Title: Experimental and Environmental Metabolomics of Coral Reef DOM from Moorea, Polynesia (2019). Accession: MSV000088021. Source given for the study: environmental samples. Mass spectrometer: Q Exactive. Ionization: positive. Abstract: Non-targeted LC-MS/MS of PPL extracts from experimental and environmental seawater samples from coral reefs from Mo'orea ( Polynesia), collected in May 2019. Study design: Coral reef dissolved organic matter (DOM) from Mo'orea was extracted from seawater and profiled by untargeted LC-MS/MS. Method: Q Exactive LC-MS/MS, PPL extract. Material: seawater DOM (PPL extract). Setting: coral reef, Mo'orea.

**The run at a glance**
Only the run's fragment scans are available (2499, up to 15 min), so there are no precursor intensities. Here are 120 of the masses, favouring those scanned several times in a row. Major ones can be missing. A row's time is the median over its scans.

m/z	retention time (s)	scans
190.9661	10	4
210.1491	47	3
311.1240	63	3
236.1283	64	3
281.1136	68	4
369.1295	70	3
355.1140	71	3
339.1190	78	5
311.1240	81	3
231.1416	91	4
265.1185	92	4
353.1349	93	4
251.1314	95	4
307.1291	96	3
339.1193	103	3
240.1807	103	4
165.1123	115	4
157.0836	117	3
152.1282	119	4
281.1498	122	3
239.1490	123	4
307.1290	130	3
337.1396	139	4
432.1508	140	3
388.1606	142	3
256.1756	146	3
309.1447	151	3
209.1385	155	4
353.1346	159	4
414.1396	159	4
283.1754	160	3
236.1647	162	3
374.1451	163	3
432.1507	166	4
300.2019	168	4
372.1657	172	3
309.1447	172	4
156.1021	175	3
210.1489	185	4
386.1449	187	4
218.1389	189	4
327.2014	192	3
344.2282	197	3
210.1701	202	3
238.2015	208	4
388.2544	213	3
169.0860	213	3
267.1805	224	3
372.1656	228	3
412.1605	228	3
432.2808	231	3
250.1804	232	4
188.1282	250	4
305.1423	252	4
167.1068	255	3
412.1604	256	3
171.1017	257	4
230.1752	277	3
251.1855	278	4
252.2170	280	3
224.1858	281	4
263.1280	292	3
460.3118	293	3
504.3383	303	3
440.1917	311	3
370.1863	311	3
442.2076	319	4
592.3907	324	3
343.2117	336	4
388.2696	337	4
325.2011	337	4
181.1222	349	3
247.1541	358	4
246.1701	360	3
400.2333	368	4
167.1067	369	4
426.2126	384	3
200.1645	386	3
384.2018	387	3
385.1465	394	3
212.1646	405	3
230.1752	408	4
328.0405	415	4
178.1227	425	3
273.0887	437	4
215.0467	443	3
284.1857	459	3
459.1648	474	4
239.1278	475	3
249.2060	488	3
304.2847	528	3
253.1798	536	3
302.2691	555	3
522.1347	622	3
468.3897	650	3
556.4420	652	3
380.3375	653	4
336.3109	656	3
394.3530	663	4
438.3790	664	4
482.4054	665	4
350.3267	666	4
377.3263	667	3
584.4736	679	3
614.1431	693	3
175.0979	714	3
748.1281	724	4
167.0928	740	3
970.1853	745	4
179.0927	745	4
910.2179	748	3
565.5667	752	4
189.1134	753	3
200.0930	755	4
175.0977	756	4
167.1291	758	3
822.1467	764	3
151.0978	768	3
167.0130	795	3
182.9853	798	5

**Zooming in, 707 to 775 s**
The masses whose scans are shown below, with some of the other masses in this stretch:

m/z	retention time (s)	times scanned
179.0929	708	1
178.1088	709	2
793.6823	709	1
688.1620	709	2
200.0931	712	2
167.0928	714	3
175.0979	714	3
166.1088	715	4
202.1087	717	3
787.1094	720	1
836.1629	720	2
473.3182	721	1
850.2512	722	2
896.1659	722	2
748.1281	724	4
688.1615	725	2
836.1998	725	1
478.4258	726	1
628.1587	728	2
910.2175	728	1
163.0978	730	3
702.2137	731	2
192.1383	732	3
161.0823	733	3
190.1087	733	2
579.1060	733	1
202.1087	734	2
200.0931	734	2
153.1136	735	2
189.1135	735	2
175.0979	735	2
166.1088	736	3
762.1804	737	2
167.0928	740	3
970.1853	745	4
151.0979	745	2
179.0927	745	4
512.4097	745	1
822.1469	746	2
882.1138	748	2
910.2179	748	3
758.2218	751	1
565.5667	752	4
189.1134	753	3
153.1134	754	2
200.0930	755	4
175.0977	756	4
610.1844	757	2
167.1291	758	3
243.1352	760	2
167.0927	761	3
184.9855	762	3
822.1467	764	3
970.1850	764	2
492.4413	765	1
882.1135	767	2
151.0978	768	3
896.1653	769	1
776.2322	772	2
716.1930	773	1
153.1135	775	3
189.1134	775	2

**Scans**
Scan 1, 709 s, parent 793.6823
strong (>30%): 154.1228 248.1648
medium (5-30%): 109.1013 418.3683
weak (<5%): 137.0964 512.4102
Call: By mass alone: 154.1228 C9H16NO+, 109.1013 C8H13+.

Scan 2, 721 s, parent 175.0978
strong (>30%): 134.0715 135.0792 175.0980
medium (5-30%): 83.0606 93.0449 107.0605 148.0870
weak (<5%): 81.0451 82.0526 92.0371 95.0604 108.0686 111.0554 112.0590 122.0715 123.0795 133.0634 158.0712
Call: Composition C9H11N4+; not identified further. Confidence 0.97.
Annotated peaks:
- 81.0451: C4H5N2+
- 83.0606: C4H7N2+
- 93.0449: C5H5N2+
- 95.0604: C5H7N2+
- 107.0605: C6H7N2+
- 122.0715: C6H8N3+
- 134.0715: C7H8N3+
- 135.0792: C7H9N3+•
- 148.0870: C8H10N3+
- 158.0712: C9H8N3+
- 175.0980: precursor

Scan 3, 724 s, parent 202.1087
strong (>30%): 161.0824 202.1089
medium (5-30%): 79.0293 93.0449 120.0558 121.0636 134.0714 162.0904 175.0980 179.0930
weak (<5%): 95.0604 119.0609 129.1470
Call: Composition C10H12N5+; not identified further. Confidence 0.99.
Annotated peaks:
- 79.0293: C4H3N2+
- 93.0449: C5H5N2+
- 120.0558: C6H6N3+
- 134.0714: C7H8N3+
- 161.0824: C8H9N4+
- 175.0980: C9H11N4+
- 202.1089: precursor

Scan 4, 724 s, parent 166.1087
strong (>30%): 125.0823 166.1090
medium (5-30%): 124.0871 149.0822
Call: Composition C7H12N5+; not identified further. Confidence 1.00.
Annotated peaks:
- 124.0871: C6H10N3+
- 125.0823: C5H9N4+
- 149.0822: C7H9N4+
- 166.1090: precursor

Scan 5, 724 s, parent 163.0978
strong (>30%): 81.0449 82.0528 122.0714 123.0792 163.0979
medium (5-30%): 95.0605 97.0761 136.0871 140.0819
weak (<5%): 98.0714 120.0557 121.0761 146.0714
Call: Composition C8H11N4+; not identified further. Confidence 1.00.
Annotated peaks:
- 81.0449: C4H5N2+
- 95.0605: C5H7N2+
- 97.0761: C5H9N2+
- 121.0761: C7H9N2+
- 122.0714: C6H8N3+
- 123.0792: C6H9N3+•
- 136.0871: C7H10N3+
- 146.0714: C8H8N3+
- 163.0979: precursor

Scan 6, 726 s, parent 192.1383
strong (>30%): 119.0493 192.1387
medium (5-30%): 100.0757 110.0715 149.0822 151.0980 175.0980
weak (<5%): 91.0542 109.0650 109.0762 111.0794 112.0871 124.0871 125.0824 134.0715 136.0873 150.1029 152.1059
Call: Composition C12H18NO+; not identified further. Confidence 1.00. Likely class: Benzene and substituted derivatives.
Annotated peaks:
- 100.0757: C5H10NO+
- 119.0493: C8H7O+
- 192.1387: precursor

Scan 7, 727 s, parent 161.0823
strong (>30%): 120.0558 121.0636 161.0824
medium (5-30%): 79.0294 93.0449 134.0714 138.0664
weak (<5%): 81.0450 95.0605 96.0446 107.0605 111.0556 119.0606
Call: Composition C8H9N4+; not identified further. Confidence 1.00.
Annotated peaks:
- 79.0294: C4H3N2+
- 93.0449: C5H5N2+
- 120.0558: C6H6N3+
- 121.0636: C6H7N3+•
- 134.0714: C7H8N3+
- 161.0824: precursor

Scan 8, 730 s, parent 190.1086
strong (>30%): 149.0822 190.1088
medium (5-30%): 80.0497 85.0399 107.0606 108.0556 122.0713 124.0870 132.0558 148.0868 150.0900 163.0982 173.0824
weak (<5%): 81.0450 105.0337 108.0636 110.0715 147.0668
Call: Composition C9H12N5+; not identified further. Confidence 0.99.
Annotated peaks:
- 80.0497: C5H6N+
- 107.0606: C6H7N2+
- 108.0556: C5H6N3+
- 110.0715: C5H8N3+
- 122.0713: C6H8N3+
- 124.0870: C6H10N3+
- 132.0558: C7H6N3+
- 148.0868: C8H10N3+
- 149.0822: C7H9N4+
- 163.0982: C8H11N4+
- 173.0824: C9H9N4+
- 190.1088: precursor

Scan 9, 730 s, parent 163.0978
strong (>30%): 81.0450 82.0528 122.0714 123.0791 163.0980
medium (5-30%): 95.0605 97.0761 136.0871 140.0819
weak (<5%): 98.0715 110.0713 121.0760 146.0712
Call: Composition C8H11N4+; not identified further. Confidence 1.00.
Annotated peaks:
- 81.0450: C4H5N2+
- 95.0605: C5H7N2+
- 97.0761: C5H9N2+
- 121.0760: C7H9N2+
- 122.0714: C6H8N3+
- 123.0791: C6H9N3+•
- 136.0871: C7H10N3+
- 146.0712: C8H8N3+
- 163.0980: precursor

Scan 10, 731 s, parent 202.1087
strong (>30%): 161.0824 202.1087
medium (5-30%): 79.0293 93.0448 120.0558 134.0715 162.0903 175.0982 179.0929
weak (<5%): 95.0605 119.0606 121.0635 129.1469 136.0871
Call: Composition C10H12N5+; not identified further. Confidence 0.99.
Annotated peaks:
- 79.0293: C4H3N2+
- 93.0448: C5H5N2+
- 120.0558: C6H6N3+
- 134.0715: C7H8N3+
- 161.0824: C8H9N4+
- 175.0982: C9H11N4+
- 202.1087: precursor

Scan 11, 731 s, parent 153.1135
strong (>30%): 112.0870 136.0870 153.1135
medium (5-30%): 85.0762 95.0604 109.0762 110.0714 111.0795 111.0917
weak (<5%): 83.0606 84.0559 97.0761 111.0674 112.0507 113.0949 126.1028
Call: Composition C7H13N4+; not identified further. Confidence 1.00.
Annotated peaks:
- 85.0762: C4H9N2+
- 95.0604: C5H7N2+
- 109.0762: C6H9N2+
- 110.0714: C5H8N3+
- 111.0674: C4H7N4+
- 111.0917: C6H11N2+
- 112.0870: C5H10N3+
- 126.1028: C6H12N3+
- 136.0870: C7H10N3+
- 153.1135: precursor

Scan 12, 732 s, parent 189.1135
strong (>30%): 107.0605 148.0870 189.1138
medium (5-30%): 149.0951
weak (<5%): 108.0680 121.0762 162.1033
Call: Composition C10H13N4+; not identified further. Confidence 0.99.
Annotated peaks:
- 107.0605: C6H7N2+
- 148.0870: C8H10N3+
- 189.1138: precursor

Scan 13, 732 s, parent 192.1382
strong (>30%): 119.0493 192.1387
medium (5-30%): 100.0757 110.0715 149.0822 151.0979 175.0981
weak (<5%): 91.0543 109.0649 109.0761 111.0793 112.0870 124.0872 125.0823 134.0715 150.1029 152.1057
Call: Composition C12H18NO+; not identified further. Confidence 1.00. Likely class: Benzene and substituted derivatives.
Annotated peaks:
- 100.0757: C5H10NO+
- 119.0493: C8H7O+
- 192.1387: precursor

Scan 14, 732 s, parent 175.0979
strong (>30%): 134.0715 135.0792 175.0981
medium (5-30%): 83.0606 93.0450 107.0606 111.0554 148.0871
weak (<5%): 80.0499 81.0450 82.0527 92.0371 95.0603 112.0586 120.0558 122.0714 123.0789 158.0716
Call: Composition C9H11N4+; not identified further. Confidence 0.97.
Annotated peaks:
- 80.0499: C5H6N+
- 83.0606: C4H7N2+
- 93.0450: C5H5N2+
- 95.0603: C5H7N2+
- 107.0606: C6H7N2+
- 122.0714: C6H8N3+
- 134.0715: C7H8N3+
- 135.0792: C7H9N3+•
- 148.0871: C8H10N3+
- 158.0716: C9H8N3+
- 175.0981: precursor

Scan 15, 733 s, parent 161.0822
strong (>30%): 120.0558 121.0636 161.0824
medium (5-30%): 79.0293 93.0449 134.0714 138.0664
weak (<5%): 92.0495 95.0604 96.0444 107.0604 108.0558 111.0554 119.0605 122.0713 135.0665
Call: Composition C8H9N4+; not identified further. Confidence 1.00.
Annotated peaks:
- 79.0293: C4H3N2+
- 93.0449: C5H5N2+
- 95.0604: C5H7N2+
- 119.0605: C7H7N2+
- 120.0558: C6H6N3+
- 121.0636: C6H7N3+•
- 134.0714: C7H8N3+
- 161.0824: precursor

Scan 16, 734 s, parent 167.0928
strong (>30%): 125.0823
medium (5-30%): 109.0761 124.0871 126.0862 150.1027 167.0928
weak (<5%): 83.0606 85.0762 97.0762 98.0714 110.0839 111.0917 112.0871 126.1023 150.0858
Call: C7H11N4O+; most likely C7H10N4O as [M+H]+. No structure assigned. Confidence 0.94. Likely class: Organonitrogen compounds.
Candidates for C7H10N4O [M+H]+, with the chance of each:
- 0.06 CC(=O)Nc1nc(C)nc(C)n1 (in silico)
- 0.05 CC(=O)Nc1nnc(C)c(C)n1 (in silico)
- 0.04 N-[6-(methylamino)pyrimidin-4-yl]acetamide, CNc1cc(NC(C)=O)ncn1
- 0.85 something else
Annotated peaks:
- 109.0761: C6H9N2+
- 124.0871: C6H10N3+
- 125.0823: C5H9N4+
- 167.0928: precursor

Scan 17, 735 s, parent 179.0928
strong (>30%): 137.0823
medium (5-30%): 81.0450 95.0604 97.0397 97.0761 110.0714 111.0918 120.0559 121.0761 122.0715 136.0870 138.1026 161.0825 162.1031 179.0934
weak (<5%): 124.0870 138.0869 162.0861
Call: Composition C8H11N4O+; not identified further. Confidence 0.96.
Annotated peaks:
- 81.0450: C4H5N2+
- 95.0604: C5H7N2+
- 97.0397: C4H5N2O+
- 97.0761: C5H9N2+
- 110.0714: C5H8N3+
- 111.0918: C6H11N2+
- 120.0559: C6H6N3+
- 121.0761: C7H9N2+
- 122.0715: C6H8N3+
- 124.0870: C6H10N3+
- 136.0870: C7H10N3+
- 137.0823: C6H9N4+
- 161.0825: C8H9N4+
- 179.0934: precursor

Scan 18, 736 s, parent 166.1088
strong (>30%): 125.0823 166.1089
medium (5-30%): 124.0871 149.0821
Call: Composition C7H12N5+; not identified further. Confidence 1.00.
Annotated peaks:
- 124.0871: C6H10N3+
- 125.0823: C5H9N4+
- 149.0821: C7H9N4+
- 166.1089: precursor

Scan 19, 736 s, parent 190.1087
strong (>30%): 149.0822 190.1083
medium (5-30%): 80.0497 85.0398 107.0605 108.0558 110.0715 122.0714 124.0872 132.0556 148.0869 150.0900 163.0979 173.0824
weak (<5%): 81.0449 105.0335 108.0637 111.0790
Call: Composition C9H12N5+; not identified further. Confidence 0.99.
Annotated peaks:
- 80.0497: C5H6N+
- 107.0605: C6H7N2+
- 108.0558: C5H6N3+
- 110.0715: C5H8N3+
- 122.0714: C6H8N3+
- 124.0872: C6H10N3+
- 132.0556: C7H6N3+
- 148.0869: C8H10N3+
- 149.0822: C7H9N4+
- 150.0900: C7H10N4+•
- 163.0979: C8H11N4+
- 173.0824: C9H9N4+
- 190.1083: precursor

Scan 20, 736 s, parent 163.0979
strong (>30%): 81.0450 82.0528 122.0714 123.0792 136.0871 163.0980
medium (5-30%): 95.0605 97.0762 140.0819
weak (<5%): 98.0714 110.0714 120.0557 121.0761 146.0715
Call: Composition C8H11N4+; not identified further. Confidence 1.00.
Annotated peaks:
- 81.0450: C4H5N2+
- 95.0605: C5H7N2+
- 97.0762: C5H9N2+
- 122.0714: C6H8N3+
- 123.0792: C6H9N3+•
- 136.0871: C7H10N3+
- 163.0980: precursor

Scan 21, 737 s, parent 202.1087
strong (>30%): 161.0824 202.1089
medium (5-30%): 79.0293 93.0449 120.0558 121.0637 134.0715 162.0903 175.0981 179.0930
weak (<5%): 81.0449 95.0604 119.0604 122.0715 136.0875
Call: Composition C10H12N5+; not identified further. Confidence 0.99.
Annotated peaks:
- 79.0293: C4H3N2+
- 93.0449: C5H5N2+
- 120.0558: C6H6N3+
- 134.0715: C7H8N3+
- 161.0824: C8H9N4+
- 175.0981: C9H11N4+
- 202.1089: precursor

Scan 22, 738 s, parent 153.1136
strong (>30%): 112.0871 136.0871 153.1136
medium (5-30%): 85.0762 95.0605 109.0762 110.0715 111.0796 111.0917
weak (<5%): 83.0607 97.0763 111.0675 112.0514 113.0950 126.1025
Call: Composition C7H13N4+; not identified further. Confidence 1.00.
Annotated peaks:
- 85.0762: C4H9N2+
- 95.0605: C5H7N2+
- 109.0762: C6H9N2+
- 110.0715: C5H8N3+
- 111.0917: C6H11N2+
- 112.0871: C5H10N3+
- 136.0871: C7H10N3+
- 153.1136: precursor

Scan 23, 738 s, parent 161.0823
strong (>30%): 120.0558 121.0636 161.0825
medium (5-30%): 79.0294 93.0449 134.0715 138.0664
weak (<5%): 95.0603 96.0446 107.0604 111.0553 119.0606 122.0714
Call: Composition C8H9N4+; not identified further. Confidence 1.00.
Annotated peaks:
- 79.0294: C4H3N2+
- 93.0449: C5H5N2+
- 120.0558: C6H6N3+
- 121.0636: C6H7N3+•
- 134.0715: C7H8N3+
- 161.0825: precursor

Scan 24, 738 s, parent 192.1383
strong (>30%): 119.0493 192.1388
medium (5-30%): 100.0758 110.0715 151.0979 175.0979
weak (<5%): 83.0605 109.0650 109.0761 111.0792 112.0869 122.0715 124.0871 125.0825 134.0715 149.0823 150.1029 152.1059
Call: Composition C12H18NO+; not identified further. Confidence 1.00. Likely class: Benzene and substituted derivatives.
Annotated peaks:
- 100.0758: C5H10NO+
- 119.0493: C8H7O+
- 192.1388: precursor

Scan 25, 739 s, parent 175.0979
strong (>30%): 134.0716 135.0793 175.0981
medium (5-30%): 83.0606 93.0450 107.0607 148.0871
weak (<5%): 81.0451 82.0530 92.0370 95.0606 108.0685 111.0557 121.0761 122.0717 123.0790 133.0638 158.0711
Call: Composition C9H11N4+; not identified further. Confidence 0.97.
Annotated peaks:
- 81.0451: C4H5N2+
- 83.0606: C4H7N2+
- 93.0450: C5H5N2+
- 95.0606: C5H7N2+
- 107.0607: C6H7N2+
- 121.0761: C7H9N2+
- 122.0717: C6H8N3+
- 134.0716: C7H8N3+
- 135.0793: C7H9N3+•
- 148.0871: C8H10N3+
- 158.0711: C9H8N3+
- 175.0981: precursor

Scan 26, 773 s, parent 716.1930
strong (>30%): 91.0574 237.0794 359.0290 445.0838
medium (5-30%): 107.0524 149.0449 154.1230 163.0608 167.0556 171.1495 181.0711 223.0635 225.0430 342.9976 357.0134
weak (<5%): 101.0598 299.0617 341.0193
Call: By mass alone: 171.1495 C9H19N2O+, 154.1230 C9H16NO+, 149.0449 C5H9O5+.

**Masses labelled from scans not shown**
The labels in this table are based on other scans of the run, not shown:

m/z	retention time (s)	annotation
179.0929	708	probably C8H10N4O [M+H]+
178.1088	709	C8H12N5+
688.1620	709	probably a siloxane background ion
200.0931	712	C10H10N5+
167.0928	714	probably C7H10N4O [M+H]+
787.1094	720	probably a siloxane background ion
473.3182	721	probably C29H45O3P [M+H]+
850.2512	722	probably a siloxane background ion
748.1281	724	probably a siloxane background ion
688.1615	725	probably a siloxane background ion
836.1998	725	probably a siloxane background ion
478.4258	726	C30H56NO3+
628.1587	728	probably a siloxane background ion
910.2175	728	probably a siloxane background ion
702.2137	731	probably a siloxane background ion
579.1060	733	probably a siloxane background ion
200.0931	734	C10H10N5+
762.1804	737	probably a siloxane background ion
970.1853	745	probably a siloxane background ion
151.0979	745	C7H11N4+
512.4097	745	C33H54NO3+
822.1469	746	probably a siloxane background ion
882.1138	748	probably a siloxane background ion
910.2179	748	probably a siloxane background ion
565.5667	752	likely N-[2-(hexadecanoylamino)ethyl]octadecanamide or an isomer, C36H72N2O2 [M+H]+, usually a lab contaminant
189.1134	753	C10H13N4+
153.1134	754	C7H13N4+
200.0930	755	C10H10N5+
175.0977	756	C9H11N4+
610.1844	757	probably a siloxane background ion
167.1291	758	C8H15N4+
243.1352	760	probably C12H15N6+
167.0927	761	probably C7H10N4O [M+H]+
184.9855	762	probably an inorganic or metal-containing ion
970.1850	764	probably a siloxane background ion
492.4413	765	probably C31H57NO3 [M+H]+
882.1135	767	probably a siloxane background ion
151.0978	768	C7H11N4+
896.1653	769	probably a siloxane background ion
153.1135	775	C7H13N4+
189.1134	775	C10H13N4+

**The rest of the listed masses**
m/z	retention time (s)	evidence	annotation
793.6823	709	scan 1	unlabelled
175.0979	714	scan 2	C9H11N4+
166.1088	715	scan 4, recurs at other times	C7H12N5+ (perhaps background, or a peak's tail)
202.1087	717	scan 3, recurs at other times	C10H12N5+ (perhaps background, or a peak's tail)
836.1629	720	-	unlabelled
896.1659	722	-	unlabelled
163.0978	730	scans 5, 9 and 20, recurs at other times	C8H11N4+ (perhaps background, or a peak's tail)
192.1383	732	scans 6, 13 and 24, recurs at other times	C12H18NO+ (perhaps background, or a peak's tail)
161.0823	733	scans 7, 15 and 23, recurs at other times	C8H9N4+ (perhaps background, or a peak's tail)
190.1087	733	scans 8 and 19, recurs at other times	C9H12N5+ (perhaps background, or a peak's tail)
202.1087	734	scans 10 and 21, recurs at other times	C10H12N5+ (perhaps background, or a peak's tail)
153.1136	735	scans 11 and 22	C7H13N4+
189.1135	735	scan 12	C10H13N4+
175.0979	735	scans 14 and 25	C9H11N4+
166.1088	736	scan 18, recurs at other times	C7H12N5+ (perhaps background, or a peak's tail)
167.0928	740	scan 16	probably C7H10N4O [M+H]+
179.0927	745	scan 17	C8H11N4O+
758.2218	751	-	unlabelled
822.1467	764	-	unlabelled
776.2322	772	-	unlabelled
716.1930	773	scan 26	unlabelled